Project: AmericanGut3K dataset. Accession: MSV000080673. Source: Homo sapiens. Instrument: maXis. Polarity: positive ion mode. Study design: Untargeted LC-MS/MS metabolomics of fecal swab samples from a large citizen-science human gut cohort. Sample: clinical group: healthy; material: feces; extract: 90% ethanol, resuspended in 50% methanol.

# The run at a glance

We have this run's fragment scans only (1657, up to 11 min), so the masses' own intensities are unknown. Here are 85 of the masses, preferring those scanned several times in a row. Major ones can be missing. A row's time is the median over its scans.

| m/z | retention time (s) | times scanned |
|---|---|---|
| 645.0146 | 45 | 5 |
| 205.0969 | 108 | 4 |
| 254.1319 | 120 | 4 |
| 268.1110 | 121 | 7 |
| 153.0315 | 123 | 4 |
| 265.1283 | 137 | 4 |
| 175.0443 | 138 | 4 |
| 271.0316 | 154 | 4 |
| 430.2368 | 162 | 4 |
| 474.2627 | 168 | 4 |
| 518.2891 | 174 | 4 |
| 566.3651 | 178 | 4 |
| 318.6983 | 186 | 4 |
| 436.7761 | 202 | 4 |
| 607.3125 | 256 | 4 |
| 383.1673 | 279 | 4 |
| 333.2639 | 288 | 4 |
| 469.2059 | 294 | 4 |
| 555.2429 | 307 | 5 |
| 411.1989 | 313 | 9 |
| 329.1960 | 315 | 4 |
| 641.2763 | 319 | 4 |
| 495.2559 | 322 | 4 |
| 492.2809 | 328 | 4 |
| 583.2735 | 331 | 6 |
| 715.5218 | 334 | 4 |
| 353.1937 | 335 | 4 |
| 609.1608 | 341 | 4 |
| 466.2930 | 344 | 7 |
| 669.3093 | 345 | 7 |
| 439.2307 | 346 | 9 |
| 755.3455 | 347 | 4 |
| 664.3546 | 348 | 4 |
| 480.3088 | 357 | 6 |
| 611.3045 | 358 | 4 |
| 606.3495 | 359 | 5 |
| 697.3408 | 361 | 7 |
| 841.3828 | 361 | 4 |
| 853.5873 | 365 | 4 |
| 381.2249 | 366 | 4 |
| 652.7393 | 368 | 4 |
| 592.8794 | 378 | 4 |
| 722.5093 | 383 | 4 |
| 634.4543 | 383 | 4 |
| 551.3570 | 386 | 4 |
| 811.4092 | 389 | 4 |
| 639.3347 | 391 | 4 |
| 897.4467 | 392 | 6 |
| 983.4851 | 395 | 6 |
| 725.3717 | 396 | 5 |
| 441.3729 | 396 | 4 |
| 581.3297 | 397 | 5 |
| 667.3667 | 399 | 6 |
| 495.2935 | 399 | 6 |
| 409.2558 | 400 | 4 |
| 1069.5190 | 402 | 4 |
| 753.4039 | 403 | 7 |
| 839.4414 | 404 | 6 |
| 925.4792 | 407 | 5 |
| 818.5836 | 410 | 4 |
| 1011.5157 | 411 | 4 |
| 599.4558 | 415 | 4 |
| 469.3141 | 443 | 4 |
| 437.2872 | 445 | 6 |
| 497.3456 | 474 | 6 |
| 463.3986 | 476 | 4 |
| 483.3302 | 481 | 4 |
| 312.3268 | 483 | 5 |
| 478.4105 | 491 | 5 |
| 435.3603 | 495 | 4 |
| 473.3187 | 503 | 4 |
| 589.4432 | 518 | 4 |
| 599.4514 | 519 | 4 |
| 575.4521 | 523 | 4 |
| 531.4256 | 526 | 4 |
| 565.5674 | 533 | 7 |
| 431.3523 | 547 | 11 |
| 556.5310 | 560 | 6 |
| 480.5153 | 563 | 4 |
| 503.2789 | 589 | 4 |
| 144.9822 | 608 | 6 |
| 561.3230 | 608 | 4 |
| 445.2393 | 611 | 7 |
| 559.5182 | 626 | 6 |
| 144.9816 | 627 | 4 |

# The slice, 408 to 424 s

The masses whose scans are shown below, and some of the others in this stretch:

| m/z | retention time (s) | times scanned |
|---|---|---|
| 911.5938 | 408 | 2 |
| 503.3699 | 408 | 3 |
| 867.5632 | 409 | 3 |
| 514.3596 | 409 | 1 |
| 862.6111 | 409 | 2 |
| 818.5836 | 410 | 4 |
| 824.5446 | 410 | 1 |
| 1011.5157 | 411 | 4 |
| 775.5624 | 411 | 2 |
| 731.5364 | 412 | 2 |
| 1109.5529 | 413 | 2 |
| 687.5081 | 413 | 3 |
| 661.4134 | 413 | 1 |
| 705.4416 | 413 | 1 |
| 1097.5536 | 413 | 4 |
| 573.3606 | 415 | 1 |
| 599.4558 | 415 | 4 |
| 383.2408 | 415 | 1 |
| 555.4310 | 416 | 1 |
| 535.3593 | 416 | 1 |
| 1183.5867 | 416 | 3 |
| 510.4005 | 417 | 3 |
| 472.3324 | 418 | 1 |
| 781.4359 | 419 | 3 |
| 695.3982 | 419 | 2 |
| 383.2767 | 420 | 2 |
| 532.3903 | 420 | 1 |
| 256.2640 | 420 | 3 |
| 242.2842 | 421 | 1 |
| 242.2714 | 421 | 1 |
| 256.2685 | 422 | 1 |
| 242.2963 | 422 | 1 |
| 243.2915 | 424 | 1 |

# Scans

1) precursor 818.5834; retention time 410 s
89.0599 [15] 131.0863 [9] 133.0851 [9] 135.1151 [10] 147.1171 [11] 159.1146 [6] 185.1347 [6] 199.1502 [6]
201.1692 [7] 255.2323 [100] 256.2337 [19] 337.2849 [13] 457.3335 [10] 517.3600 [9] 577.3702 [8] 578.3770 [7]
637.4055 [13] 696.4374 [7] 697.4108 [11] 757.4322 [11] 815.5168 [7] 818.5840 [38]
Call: [M+NH4]+ of C40H80O15; a weak lead is CCCCCCCCCCCCCC(=O)OCCOCCOCCOCCOCCOCCOCCOCCOCCOCCOCCOCCOCCO or something close to it.
Peak assignments:
818.5840 precursor
255.2323 C16H31O2+
147.1171 C11H15+
131.0863 C10H11+
89.0599 C4H9O2+

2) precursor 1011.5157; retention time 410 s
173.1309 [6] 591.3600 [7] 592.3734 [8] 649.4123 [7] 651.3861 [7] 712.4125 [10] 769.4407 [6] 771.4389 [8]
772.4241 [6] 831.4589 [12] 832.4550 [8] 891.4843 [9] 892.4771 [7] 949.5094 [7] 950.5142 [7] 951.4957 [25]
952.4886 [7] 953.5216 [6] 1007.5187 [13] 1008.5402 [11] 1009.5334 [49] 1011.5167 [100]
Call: Tentative composition C49H80NaO20+. A better scan would help confirm this.
Peak assignments:
1011.5167 precursor
950.5142 C48H79NaO17+•
949.5094 C48H78NaO17+ (CH2O3 lost)
832.4550 C43H69NaO14+•
771.4389 C36H67O17+
769.4407 C33H69O19+
712.4125 C39H61NaO10+•
651.3861 C37H56NaO8+
592.3734 C35H53NaO6+•
591.3600 C26H55O14+

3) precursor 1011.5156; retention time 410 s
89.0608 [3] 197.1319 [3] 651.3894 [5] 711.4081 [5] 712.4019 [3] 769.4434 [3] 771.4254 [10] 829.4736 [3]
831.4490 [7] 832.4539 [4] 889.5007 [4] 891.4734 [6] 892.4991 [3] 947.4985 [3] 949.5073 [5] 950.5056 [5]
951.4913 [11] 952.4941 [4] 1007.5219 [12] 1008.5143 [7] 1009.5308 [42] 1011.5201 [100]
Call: Losses from the precursor: C2H4O2 to 951.4913, C6H12O6 to 831.4490.

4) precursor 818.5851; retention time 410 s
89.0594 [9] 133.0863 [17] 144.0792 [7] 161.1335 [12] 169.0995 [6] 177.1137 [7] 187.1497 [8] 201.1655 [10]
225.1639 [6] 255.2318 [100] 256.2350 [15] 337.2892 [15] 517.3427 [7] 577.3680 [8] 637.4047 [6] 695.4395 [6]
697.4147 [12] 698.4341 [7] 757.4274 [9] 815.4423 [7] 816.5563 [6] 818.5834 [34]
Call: [M+NH4]+ of C40H80O15; a weak lead is CCCCCCCCCCCCCC(=O)OCCOCCOCCOCCOCCOCCOCCOCCOCCOCCOCCOCCOCCO or something close to it. A better scan would help confirm this.
Peak assignments:
818.5834 precursor
337.2892 C25H37+
255.2318 C16H31O2+
225.1639 C17H21+
89.0594 C4H9O2+

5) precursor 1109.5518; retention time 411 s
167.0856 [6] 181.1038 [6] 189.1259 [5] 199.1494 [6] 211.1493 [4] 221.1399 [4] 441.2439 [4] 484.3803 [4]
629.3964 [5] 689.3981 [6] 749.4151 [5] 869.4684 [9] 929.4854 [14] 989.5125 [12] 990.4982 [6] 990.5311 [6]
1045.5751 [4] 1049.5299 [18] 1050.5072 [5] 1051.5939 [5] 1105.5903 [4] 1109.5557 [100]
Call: Losses from the precursor: C2H4O2 to 1049.5299, C6H12O6 to 929.4854.

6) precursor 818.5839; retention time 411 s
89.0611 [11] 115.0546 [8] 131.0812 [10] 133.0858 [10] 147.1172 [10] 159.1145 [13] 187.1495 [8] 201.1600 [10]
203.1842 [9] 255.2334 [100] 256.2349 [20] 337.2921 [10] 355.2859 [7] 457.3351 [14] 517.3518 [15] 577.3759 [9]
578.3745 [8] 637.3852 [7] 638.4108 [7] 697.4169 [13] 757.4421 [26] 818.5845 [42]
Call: Tentative composition C40H84NO15+. A better scan would help confirm this.

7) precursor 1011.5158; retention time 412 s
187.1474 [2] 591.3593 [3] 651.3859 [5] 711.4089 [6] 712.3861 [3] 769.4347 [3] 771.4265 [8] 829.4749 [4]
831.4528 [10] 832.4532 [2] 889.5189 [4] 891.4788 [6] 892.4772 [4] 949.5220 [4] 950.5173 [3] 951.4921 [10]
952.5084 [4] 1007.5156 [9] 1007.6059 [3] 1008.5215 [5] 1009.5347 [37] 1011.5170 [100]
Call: Tentative composition C49H80NaO20+. A better scan would help confirm this.

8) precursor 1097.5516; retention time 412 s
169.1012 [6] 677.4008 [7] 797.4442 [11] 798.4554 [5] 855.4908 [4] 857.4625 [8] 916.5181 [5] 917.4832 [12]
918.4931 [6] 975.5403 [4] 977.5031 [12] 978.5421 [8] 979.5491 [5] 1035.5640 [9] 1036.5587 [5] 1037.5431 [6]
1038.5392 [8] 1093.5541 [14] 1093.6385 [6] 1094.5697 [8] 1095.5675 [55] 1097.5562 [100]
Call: Tentative composition C53H86NaO22+. A better scan would help confirm this.

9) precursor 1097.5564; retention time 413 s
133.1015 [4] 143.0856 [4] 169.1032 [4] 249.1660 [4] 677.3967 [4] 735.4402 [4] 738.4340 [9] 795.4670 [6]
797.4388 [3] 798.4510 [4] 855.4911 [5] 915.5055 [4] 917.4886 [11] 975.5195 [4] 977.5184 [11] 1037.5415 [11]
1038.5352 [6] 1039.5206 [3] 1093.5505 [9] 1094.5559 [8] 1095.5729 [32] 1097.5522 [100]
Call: Tentative composition C53H86NaO22+. A better scan would help confirm this.

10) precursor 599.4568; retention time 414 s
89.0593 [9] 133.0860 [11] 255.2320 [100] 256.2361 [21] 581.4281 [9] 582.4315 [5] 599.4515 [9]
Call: By mass alone: 89.0593 C4H9O2+.

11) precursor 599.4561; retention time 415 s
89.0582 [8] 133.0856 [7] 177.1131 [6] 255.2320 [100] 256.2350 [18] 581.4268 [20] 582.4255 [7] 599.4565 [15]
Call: Tentative composition C40H59N2O2+. The call may need more than this one scan.
Peak assignments:
599.4565 precursor
582.4255 C40H56NO2+ (NH3 lost)
255.2320 C16H31O2+

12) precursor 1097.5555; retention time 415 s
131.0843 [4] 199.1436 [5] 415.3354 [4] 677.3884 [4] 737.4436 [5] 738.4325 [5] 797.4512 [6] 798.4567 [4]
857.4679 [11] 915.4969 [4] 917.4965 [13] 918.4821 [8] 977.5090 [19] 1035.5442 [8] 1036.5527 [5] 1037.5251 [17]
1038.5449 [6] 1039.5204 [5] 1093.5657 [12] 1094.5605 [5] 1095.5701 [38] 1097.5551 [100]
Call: Tentative composition C53H86NaO22+. A better scan would help confirm this.
Peak assignments:
1097.5551 precursor
1037.5251 C51H82NaO20+ (C2H4O2 lost)
1036.5527 C52H85NaO19+•
1035.5442 C52H84NaO19+ (CH2O3 lost)
915.4969 C46H75O18+
415.3354 C31H43+
131.0843 C10H11+

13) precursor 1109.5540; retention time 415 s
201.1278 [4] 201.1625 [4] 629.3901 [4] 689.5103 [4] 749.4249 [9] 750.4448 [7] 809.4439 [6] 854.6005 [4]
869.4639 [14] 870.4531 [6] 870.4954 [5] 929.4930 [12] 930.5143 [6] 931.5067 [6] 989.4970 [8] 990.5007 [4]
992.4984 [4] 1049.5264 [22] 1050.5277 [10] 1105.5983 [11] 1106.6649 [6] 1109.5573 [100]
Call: Losses from the precursor: C2H4O2 to 1049.5264, C6H12O6 to 929.4930.

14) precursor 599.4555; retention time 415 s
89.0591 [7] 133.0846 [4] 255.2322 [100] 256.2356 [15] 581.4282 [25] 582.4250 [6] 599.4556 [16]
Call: Tentative composition C40H59N2O2+. The call may need more than this one scan.
Ranked candidates for C20H29NO [2M+H]+:
2-Undecyl-4(1H)-quinolinone, CCCCCCCCCCCc1cc(=O)c2ccccc2[nH]1: 28%
something else: 72%
Peak assignments:
599.4556 precursor
255.2322 C16H31O2+

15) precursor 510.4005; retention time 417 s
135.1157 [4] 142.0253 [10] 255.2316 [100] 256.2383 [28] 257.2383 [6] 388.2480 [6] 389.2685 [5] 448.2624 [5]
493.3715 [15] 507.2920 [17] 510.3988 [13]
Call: Losses from the precursor: NH3 to 493.3715.

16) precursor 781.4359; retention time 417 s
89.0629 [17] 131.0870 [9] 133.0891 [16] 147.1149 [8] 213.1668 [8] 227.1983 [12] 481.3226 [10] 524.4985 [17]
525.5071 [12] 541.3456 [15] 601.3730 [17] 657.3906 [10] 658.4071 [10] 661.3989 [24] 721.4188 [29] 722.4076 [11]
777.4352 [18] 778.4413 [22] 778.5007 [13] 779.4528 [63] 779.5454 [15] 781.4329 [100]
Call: Tentative composition C39H66NaO14+. A better scan would help confirm this.

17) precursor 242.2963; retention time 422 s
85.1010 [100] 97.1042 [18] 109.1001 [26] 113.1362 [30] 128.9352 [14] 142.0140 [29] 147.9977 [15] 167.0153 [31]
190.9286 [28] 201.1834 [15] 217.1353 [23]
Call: Unassigned.

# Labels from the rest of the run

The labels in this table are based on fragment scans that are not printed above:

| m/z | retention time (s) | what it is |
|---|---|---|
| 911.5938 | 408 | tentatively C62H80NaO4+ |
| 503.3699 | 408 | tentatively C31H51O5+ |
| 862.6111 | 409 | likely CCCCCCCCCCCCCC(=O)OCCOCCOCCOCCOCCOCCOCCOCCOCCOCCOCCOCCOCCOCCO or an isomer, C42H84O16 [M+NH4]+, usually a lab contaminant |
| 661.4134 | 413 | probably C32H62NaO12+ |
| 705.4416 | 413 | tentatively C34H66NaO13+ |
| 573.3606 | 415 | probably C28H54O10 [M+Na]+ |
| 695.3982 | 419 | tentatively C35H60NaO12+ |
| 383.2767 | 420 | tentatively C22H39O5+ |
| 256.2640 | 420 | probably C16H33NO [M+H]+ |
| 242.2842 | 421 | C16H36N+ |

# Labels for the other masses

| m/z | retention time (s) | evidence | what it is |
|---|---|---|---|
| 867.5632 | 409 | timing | probably [M+Na]+ of the molecule that gives 862.6111 (C42H84O16), usually a lab contaminant |
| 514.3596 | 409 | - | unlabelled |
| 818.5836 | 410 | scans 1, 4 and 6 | tentatively CCCCCCCCCCCCCC(=O)OCCOCCOCCOCCOCCOCCOCCOCCOCCOCCOCCOCCOCCO or an isomer, C40H80O15 [M+NH4]+, usually a lab contaminant |
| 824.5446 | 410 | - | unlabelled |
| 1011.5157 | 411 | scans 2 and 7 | tentatively C49H80NaO20+ |
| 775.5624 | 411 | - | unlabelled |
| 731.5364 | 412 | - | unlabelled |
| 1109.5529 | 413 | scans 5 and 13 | unlabelled |
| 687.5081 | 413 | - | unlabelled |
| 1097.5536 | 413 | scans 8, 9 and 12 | tentatively C53H86NaO22+ |
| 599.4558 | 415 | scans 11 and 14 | tentatively C40H59N2O2+ |
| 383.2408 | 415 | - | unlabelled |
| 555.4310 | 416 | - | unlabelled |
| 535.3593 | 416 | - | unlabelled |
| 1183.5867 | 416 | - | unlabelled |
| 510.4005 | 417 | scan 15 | unlabelled |
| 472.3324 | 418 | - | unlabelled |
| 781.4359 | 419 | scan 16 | tentatively C39H66NaO14+ |
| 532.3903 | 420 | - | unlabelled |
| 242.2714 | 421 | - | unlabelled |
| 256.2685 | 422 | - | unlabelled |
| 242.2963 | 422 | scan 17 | unlabelled |
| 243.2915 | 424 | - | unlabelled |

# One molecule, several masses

- At 409 s, 2 masses probably come from one molecule, likely CCCCCCCCCCCCCC(=O)OCCOCCOCCOCCOCCOCCOCCOCCOCCOCCOCCOCCOCCOCCO or an isomer (C42H84O16), usually a lab contaminant: 862.6111 [M+NH4]+ and 867.5632 [M+Na]+.